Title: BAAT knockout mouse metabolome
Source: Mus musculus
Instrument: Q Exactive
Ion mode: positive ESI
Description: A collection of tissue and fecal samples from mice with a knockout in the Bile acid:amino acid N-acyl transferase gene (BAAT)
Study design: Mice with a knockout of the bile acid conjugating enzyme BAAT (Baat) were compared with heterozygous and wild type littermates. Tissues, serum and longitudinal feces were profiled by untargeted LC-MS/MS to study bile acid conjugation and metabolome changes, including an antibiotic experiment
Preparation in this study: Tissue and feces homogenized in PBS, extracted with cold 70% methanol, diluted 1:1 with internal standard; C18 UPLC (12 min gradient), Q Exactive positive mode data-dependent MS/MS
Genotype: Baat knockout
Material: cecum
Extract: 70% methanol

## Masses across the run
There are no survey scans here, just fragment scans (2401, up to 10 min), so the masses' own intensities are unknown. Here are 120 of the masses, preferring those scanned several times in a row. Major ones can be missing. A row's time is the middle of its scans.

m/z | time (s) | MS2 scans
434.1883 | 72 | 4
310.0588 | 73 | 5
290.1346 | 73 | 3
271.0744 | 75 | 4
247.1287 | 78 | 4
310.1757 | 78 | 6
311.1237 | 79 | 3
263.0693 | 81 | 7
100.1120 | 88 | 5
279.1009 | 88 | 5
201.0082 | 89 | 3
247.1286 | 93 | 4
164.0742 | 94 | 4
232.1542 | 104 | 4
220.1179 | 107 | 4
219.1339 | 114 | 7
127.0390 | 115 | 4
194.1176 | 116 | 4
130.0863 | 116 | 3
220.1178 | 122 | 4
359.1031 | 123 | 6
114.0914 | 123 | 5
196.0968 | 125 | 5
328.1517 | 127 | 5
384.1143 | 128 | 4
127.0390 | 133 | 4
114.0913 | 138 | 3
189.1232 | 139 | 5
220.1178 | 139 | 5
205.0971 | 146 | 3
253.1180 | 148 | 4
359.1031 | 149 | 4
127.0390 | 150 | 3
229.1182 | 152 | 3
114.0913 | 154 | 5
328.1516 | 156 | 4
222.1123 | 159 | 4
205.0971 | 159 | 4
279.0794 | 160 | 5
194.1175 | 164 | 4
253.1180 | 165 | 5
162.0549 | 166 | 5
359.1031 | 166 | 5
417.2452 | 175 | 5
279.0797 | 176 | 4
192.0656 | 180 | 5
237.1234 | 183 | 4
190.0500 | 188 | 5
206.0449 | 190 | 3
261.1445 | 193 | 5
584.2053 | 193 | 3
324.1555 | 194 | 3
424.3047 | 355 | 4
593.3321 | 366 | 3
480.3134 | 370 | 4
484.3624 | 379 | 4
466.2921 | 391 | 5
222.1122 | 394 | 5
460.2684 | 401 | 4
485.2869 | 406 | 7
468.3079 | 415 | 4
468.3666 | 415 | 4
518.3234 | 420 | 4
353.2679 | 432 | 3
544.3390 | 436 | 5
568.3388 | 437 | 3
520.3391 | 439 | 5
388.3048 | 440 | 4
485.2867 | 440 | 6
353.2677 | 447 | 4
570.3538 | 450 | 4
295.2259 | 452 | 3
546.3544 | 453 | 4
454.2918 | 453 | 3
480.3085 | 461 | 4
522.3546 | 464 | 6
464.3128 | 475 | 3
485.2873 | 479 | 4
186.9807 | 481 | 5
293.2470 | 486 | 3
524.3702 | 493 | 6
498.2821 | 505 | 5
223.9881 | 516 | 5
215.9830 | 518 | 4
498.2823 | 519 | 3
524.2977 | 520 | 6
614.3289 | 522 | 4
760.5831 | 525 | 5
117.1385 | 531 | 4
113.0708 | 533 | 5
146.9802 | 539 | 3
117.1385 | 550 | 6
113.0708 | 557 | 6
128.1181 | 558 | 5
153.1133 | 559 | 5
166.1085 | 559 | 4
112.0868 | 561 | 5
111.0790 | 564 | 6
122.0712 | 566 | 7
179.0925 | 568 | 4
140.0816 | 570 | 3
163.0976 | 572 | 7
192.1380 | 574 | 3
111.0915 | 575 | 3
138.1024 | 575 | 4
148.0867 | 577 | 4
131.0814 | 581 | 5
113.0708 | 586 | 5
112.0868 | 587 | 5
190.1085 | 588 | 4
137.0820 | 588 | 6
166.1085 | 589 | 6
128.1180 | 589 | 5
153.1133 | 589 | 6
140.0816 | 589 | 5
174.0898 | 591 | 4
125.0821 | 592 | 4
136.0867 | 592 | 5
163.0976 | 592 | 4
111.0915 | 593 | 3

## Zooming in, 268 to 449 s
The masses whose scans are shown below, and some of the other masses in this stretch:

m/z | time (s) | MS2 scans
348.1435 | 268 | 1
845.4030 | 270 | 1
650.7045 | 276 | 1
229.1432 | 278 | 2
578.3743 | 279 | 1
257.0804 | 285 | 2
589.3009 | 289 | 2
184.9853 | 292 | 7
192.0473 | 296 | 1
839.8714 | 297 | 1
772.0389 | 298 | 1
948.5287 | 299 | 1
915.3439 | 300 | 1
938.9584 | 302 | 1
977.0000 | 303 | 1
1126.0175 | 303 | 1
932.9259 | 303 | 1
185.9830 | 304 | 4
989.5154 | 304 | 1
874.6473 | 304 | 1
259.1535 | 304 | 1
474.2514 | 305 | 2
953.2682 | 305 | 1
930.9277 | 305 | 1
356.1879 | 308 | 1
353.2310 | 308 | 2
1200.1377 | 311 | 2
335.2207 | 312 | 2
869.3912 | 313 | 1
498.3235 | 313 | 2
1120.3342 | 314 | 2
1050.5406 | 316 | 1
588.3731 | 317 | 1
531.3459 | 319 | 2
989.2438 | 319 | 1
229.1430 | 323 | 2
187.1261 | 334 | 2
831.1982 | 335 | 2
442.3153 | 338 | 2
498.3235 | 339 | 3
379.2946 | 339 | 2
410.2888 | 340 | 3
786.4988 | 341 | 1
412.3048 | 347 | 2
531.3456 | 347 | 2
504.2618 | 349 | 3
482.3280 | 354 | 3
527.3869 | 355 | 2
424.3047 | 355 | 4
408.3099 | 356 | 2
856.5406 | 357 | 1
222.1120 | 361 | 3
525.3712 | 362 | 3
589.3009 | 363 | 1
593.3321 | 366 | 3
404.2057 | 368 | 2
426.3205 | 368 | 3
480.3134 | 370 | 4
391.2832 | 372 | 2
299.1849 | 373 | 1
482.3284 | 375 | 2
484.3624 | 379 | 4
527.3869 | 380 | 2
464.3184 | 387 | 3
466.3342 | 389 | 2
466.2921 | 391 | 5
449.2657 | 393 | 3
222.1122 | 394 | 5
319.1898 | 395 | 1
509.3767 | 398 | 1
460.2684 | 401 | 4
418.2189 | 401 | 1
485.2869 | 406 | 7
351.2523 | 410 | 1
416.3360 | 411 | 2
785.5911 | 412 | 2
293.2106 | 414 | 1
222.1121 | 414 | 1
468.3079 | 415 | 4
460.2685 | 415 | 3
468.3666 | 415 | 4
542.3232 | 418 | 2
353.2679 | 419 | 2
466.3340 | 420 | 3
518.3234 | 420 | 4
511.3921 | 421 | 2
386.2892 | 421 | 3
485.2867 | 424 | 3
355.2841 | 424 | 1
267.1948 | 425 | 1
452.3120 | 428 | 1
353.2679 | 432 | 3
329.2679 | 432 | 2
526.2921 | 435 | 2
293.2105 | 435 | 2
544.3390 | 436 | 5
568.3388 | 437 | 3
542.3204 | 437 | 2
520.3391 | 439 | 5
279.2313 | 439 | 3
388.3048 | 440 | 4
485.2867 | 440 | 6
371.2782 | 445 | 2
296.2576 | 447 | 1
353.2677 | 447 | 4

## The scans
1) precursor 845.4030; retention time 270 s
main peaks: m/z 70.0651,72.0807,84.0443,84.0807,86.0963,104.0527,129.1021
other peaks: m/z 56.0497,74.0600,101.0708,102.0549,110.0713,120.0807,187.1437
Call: Tentative composition C37H58N8NaO13+. Another ion of the same compound would help confirm this.

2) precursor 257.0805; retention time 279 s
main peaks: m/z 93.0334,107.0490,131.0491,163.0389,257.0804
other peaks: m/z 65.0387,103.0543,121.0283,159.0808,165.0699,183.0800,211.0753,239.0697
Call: Likely formula C15H12O4 ([M+H]+, ion C15H13O4+).
Candidates for C15H12O4 [M+H]+, with the chance of each:
  2-(4-hydroxyphenyl)-2H-chromene-5,7-diol, Oc1ccc(C2C=Cc3c(O)cc(O)cc3O2)cc1 (in silico) 0.06
  3-(4-hydroxyphenyl)-4H-chromene-5,7-diol, Oc1ccc(C2=COc3cc(O)cc(O)c3C2)cc1 0.04
  something else 0.90

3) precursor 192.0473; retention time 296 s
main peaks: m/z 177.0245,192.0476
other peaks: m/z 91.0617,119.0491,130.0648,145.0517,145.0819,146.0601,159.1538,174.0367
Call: Composition C10H10NOS+; not identified further.

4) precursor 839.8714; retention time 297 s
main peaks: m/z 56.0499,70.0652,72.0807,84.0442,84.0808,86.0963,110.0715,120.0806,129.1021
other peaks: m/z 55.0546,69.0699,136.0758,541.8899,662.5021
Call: Small ions: 120.0806 C8H10N+, 86.0963 C5H12N+, 84.0808 C5H10N+, 72.0807 C4H10N+, 70.0652 C4H8N+. Formula: undetermined. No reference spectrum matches.

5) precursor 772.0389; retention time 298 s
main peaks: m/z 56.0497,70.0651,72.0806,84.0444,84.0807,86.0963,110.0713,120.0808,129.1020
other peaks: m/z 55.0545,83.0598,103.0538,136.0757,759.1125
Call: Small ions: 129.1020 C6H13N2O+, 86.0963 C5H12N+, 84.0807 C5H10N+, 72.0806 C4H10N+, 70.0651 C4H8N+. Formula: undetermined. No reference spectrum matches.

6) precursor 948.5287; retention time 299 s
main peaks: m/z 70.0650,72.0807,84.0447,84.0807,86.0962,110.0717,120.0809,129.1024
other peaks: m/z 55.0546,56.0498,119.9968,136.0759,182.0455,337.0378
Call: Small ions: 129.1024 C6H13N2O+, 86.0962 C5H12N+, 84.0807 C5H10N+, 72.0807 C4H10N+, 70.0650 C4H8N+. Formula: undetermined. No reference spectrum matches.

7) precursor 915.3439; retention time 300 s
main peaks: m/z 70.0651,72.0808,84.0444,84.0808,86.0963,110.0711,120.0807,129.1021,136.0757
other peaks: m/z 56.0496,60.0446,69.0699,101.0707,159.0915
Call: Small ions: 120.0807 C8H10N+, 86.0963 C5H12N+, 84.0808 C5H10N+, 72.0808 C4H10N+, 70.0651 C4H8N+. Formula: undetermined. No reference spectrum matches.

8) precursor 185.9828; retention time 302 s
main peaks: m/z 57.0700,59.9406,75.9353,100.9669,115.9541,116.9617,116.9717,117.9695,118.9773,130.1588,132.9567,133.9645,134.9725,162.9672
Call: Likely inorganic or metal-containing ion.

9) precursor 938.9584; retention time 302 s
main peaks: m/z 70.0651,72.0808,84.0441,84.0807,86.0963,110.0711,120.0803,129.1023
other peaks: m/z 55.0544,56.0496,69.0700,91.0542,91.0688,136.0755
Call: Small ions: 120.0803 C8H10N+, 86.0963 C5H12N+, 84.0807 C5H10N+, 72.0808 C4H10N+, 70.0651 C4H8N+. Formula: undetermined. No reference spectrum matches.

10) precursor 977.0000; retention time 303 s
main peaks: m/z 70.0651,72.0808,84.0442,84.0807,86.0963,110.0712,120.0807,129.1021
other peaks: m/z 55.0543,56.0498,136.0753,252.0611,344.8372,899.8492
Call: Small ions: 110.0712 C5H8N3+, 86.0963 C5H12N+, 84.0807 C5H10N+, 72.0808 C4H10N+, 70.0651 C4H8N+. Formula: undetermined. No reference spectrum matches.

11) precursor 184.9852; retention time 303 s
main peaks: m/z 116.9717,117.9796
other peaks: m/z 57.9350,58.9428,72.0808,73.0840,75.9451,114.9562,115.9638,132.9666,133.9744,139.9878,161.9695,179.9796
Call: Likely inorganic or metal-containing ion.

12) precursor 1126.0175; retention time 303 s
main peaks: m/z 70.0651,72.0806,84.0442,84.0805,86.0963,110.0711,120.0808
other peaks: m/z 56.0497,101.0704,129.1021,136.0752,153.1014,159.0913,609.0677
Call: Small ions: 120.0808 C8H10N+, 86.0963 C5H12N+, 84.0805 C5H10N+, 84.0442 C4H6NO+, 70.0651 C4H8N+. Formula: undetermined. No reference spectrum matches.

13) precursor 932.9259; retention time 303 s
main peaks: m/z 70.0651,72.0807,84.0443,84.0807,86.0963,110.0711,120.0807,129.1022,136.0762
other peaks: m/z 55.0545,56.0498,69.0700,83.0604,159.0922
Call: Small ions: 120.0807 C8H10N+, 86.0963 C5H12N+, 84.0807 C5H10N+, 72.0807 C4H10N+, 70.0651 C4H8N+. Formula: undetermined. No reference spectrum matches.

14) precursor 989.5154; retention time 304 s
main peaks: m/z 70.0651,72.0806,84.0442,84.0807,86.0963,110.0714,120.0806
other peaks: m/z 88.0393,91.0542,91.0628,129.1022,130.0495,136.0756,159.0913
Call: Tentative composition C47H73N8O15+. Another ion of the same compound would help confirm this.

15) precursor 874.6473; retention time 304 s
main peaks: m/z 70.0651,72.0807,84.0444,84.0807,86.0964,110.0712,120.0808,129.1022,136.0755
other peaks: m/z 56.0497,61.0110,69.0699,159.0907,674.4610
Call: Small ions: 129.1022 C6H13N2O+, 110.0712 C5H8N3+, 86.0964 C5H12N+, 84.0807 C5H10N+, 70.0651 C4H8N+. Formula: undetermined. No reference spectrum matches.

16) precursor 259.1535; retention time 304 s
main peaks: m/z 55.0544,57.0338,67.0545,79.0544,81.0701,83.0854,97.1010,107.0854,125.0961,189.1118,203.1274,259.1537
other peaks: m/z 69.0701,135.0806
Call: Losses from the precursor: C6H10O5 to 97.1010. Likely formula C13H22O5 ([M+H]+, ion C13H23O5+). Class: Fatty Acyls.
Candidates for C13H22O5 [M+H]+, with the chance of each:
  COC(=O)CCCCCCCC(=O)OCC1CO1 (in silico) 0.05
  9-[(3-methyloxiran-2-yl)methoxy]-9-oxononanoic acid, CC1OC1COC(=O)CCCCCCCC(=O)O 0.04
  10-(oxiran-2-ylmethoxy)-10-oxodecanoic acid, O=C(O)CCCCCCCCC(=O)OCC1CO1 0.03
  something else 0.88

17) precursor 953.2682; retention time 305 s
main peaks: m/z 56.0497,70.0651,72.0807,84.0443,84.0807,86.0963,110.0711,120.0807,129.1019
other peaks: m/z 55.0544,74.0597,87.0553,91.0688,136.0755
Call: Small ions: 120.0807 C8H10N+, 86.0963 C5H12N+, 84.0807 C5H10N+, 84.0443 C4H6NO+, 70.0651 C4H8N+. Formula: undetermined. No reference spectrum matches.

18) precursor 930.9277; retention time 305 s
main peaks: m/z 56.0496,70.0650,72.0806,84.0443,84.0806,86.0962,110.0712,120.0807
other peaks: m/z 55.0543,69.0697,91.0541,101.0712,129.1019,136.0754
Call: Small ions: 86.0962 C5H12N+, 84.0806 C5H10N+, 84.0443 C4H6NO+, 72.0806 C4H10N+, 70.0650 C4H8N+. Formula: undetermined. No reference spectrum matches.

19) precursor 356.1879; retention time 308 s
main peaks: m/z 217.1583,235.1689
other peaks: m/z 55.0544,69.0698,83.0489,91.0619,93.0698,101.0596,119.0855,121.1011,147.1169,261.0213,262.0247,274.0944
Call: Tentative composition C18H30NO4S+.

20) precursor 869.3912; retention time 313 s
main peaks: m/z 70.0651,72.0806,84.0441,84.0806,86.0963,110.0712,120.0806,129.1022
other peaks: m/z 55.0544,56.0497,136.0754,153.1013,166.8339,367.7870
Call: Small ions: 110.0712 C5H8N3+, 86.0963 C5H12N+, 84.0806 C5H10N+, 72.0806 C4H10N+, 70.0651 C4H8N+. Formula: undetermined. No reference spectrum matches.

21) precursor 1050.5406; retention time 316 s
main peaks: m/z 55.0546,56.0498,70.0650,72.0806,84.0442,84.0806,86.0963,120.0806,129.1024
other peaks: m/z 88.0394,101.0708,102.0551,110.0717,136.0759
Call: Small ions: 120.0806 C8H10N+, 86.0963 C5H12N+, 84.0806 C5H10N+, 84.0442 C4H6NO+, 70.0650 C4H8N+. Formula: undetermined. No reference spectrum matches.

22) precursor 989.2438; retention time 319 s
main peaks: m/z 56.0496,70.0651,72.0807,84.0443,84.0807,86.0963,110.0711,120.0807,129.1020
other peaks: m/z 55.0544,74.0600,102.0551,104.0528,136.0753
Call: Small ions: 129.1020 C6H13N2O+, 120.0807 C8H10N+, 86.0963 C5H12N+, 84.0807 C5H10N+, 70.0651 C4H8N+. Formula: undetermined. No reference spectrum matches.

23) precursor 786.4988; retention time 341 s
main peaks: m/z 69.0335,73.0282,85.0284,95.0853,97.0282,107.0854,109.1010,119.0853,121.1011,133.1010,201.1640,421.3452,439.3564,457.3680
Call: Likely formula C41H68O13 ([M+NH4]+, ion C41H72NO13+). Class: Prenol lipids.

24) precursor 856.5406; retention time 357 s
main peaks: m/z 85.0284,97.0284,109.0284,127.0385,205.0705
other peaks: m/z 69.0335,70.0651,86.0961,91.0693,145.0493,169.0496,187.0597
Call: Likely formula C45H74O14 ([M+NH4]+, ion C45H78NO14+).

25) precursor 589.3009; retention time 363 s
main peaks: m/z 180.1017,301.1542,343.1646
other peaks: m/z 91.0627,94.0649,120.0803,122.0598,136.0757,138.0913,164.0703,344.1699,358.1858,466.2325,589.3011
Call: Likely formula C33H40N4O6 ([M+H]+, ion C33H41N4O6+). Class: Tetrapyrroles and derivatives.
Candidates for C33H40N4O6 [M+H]+, with the chance of each:
  C=CC1=C(C)C(Cc2[nH]c(Cc3[nH]c(CC4NC(=O)C(C)=C4C=C)c(C)c3CCC(=O)O)c(CCC(=O)O)c2C)NC1=O 0.23
  CCC1=C(C)C(=O)NC1=Cc1[nH]c(Cc2[nH]c(C=C3NC(=O)C(C)=C3CC)c(C)c2CCC(=O)O)c(CCC(=O)O)c1C 0.03
  C=CC1=C(C)C(Cc2[nH]c(Cc3[nH]c(CC4NC(=O)C(C=C)=C4C)c(C)c3CCC(=O)O)c(CCC(=O)O)c2C)NC1=O (in silico) 0.03
  something else 0.71

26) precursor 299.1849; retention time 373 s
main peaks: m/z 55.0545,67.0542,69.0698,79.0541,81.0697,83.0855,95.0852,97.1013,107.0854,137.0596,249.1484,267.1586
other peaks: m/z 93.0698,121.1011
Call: Losses from the precursor: CH4O to 267.1586. Likely formula C16H26O5 ([M+H]+, ion C16H27O5+).

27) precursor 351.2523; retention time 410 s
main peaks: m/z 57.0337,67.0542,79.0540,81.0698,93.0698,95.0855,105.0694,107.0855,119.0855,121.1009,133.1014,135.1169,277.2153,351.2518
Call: Composition C21H35O4+; not identified further.

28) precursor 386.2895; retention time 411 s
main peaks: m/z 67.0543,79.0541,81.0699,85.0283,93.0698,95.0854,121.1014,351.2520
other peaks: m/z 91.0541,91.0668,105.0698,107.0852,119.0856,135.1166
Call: Level 3: CAR 14:1;O | C21H39NO5 | [M+H]+.

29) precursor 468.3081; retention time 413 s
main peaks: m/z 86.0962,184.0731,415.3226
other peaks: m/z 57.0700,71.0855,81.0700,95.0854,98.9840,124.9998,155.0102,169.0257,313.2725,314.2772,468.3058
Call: Lipid: LPC 14:0 (C22H46NO7P, [M+H]+).

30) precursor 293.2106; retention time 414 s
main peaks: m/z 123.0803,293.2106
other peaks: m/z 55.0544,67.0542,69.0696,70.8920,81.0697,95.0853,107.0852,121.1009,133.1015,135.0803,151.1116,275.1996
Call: Composition C18H29O3+; not identified further.
Candidates for C18H28O3 [M+H]+, with the chance of each:
  11-[3-[(Z)-pent-2-enyl]oxiren-2-yl]undec-9-enoic acid, CCC=CCC1=C(CC=CCCCCCCCC(=O)O)O1 0.09
  FA 18:4+1O, CCC=CCC1C(=O)C=CC1CCCCCCCC(=O)O 0.06
  etherolenic acid, CCC=CC=COC=CC=CCCCCCCCC(=O)O 0.06
  colnelenic acid, CCC=CCC=CC=COC=CCCCCCCC(=O)O 0.04
  something else 0.75

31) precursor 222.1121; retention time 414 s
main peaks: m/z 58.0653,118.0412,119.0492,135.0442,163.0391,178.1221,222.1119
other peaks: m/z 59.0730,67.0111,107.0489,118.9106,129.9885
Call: Composition C12H16NO3+; not identified further.

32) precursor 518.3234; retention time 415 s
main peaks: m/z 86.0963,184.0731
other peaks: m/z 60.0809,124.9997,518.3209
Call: [M+H]+ of LPC 18:3, C26H48NO7P (rule-based lipid annotation).

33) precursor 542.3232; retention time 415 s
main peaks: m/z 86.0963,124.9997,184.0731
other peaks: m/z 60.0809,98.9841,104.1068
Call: lysophosphatidylcholine; LPC 20:5; C28H48NO7P; [M+H]+.

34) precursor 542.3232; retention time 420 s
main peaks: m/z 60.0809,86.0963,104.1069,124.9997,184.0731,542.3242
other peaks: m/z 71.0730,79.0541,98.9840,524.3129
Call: [M+H]+ of LPC 20:5, C28H48NO7P (rule-based lipid annotation).

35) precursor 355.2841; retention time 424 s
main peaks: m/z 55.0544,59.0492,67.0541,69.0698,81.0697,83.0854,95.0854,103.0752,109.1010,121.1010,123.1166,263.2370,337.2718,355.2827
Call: Likely formula C21H38O4 ([M+H]+, ion C21H39O4+).

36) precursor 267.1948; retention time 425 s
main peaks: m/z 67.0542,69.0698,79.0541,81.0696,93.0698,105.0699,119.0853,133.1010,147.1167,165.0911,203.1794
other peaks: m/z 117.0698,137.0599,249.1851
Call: Composition C16H27O3+; not identified further.

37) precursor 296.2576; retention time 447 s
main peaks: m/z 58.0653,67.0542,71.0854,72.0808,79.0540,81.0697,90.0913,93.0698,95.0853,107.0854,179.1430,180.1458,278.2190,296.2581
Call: Tentative composition C18H34NO2+.

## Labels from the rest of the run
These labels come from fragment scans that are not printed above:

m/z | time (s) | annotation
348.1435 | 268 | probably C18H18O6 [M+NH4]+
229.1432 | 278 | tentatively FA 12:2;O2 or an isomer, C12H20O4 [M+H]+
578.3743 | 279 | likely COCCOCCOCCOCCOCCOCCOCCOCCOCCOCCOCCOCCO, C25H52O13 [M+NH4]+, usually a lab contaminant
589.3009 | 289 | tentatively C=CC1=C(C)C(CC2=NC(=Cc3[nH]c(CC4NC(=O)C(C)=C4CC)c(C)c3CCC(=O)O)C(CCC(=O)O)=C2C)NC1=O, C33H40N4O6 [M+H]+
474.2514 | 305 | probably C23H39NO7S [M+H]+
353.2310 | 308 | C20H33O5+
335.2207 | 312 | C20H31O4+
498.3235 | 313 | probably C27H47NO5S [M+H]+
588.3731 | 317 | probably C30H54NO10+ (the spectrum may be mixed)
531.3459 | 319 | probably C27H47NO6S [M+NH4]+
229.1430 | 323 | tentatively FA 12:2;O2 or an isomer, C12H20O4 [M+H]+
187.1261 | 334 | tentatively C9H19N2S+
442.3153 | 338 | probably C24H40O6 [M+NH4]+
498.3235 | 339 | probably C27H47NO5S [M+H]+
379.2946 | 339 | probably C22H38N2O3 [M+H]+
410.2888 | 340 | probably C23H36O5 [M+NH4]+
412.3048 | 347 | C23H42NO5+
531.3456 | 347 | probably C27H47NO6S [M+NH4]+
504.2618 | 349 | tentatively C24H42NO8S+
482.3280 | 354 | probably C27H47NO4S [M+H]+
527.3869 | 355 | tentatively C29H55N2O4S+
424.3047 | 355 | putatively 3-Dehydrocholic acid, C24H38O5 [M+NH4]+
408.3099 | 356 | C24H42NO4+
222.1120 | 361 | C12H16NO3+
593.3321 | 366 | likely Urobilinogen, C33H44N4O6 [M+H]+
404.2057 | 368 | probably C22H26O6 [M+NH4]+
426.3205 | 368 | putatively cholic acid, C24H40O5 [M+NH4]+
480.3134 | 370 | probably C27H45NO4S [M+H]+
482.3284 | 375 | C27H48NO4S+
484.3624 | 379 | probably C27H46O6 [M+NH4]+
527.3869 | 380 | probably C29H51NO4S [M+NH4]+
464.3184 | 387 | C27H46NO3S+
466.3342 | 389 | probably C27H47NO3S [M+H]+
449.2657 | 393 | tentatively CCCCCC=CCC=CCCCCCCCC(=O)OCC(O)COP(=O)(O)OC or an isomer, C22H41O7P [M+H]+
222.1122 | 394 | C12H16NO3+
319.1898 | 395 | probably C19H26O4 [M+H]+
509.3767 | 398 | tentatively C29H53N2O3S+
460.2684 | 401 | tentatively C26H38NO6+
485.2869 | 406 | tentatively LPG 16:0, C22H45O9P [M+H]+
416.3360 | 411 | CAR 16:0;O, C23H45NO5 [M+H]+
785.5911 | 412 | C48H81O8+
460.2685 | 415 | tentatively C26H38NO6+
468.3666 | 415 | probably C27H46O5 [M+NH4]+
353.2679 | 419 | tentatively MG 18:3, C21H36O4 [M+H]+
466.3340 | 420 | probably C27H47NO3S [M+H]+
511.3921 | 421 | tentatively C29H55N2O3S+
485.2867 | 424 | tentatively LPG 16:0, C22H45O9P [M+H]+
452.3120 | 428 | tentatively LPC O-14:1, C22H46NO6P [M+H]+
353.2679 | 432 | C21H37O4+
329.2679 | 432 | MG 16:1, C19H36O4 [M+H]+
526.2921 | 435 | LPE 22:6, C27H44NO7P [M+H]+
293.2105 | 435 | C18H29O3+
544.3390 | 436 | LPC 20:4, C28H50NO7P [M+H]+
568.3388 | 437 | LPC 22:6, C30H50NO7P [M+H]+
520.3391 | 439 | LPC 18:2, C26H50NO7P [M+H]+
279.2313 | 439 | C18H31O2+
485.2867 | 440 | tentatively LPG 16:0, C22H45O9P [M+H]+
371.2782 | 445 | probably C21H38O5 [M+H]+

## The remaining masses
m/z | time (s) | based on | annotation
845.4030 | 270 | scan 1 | tentatively C37H58N8NaO13+
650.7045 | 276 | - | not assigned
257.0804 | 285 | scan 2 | probably C15H12O4 [M+H]+
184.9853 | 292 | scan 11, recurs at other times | probably an inorganic or metal-containing ion (perhaps background, or a peak's tail)
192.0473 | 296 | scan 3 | C10H10NOS+
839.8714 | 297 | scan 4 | not assigned
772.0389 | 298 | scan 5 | not assigned
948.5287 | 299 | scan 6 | not assigned
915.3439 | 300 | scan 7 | not assigned
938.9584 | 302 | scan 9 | not assigned
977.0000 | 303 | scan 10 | not assigned
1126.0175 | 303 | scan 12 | not assigned
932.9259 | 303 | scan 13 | not assigned
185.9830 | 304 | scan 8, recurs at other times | probably an inorganic or metal-containing ion (perhaps background, or a peak's tail)
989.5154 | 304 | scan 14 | tentatively C47H73N8O15+
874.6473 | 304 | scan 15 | not assigned
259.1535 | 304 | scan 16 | probably C13H22O5 [M+H]+
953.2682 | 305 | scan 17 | not assigned
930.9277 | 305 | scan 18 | not assigned
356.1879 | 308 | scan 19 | tentatively C18H30NO4S+
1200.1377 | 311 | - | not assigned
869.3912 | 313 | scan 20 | not assigned
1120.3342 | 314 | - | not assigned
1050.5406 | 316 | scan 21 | not assigned
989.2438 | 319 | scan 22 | not assigned
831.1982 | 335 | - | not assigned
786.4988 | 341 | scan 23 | probably C41H68O13 [M+NH4]+
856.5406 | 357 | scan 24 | probably C45H74O14 [M+NH4]+
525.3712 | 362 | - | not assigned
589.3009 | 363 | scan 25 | probably C33H40N4O6 [M+H]+
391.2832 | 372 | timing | probably [M+H-H2O]+ of the molecule that gives 426.3205 (putatively cholic acid)
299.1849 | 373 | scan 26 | probably C16H26O5 [M+H]+
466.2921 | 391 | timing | probably [M+NH4]+ of the molecule that gives 449.2657 (tentatively CCCCCC=CCC=CCCCCCCCC(=O)OCC(O)COP(=O)(O)OC or an isomer)
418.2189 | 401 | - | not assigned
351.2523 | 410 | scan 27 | C21H35O4+
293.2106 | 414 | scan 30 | C18H29O3+
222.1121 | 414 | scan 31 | C12H16NO3+
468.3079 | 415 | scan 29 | LPC 14:0, C22H46NO7P [M+H]+
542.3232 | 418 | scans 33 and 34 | LPC 20:5, C28H48NO7P [M+H]+
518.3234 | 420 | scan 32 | LPC 18:3, C26H48NO7P [M+H]+
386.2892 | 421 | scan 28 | CAR 14:1;O, C21H39NO5 [M+H]+
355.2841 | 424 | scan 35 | probably C21H38O4 [M+H]+
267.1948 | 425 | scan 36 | C16H27O3+
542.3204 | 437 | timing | probably [M+Na]+ of the molecule that gives 520.3391 (LPC 18:2)
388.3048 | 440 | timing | probably [M+NH4]+ of the molecule that gives 371.2782 (C21H38O5)
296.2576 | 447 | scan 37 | tentatively C18H34NO2+
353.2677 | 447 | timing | probably [M+H-H2O]+ of the molecule that gives 371.2782 (C21H38O5)

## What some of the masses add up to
- At 368 s, 2 masses probably come from one molecule, putatively cholic acid (C24H40O5): 426.3205 [M+NH4]+ and 391.2832 [M+H-H2O]+.
- At 393 s, 2 masses probably come from one molecule, tentatively CCCCCC=CCC=CCCCCCCCC(=O)OCC(O)COP(=O)(O)OC or an isomer (C22H41O7P): 449.2657 [M+H]+ and 466.2921 [M+NH4]+.
- At 439 s, 2 masses probably come from one molecule, LPC 18:2 (C26H50NO7P): 520.3391 [M+H]+ and 542.3204 [M+Na]+.
- At 445 s, 3 masses probably come from one molecule, C21H38O5: 371.2782 [M+H]+, 388.3048 [M+NH4]+ and 353.2677 [M+H-H2O]+.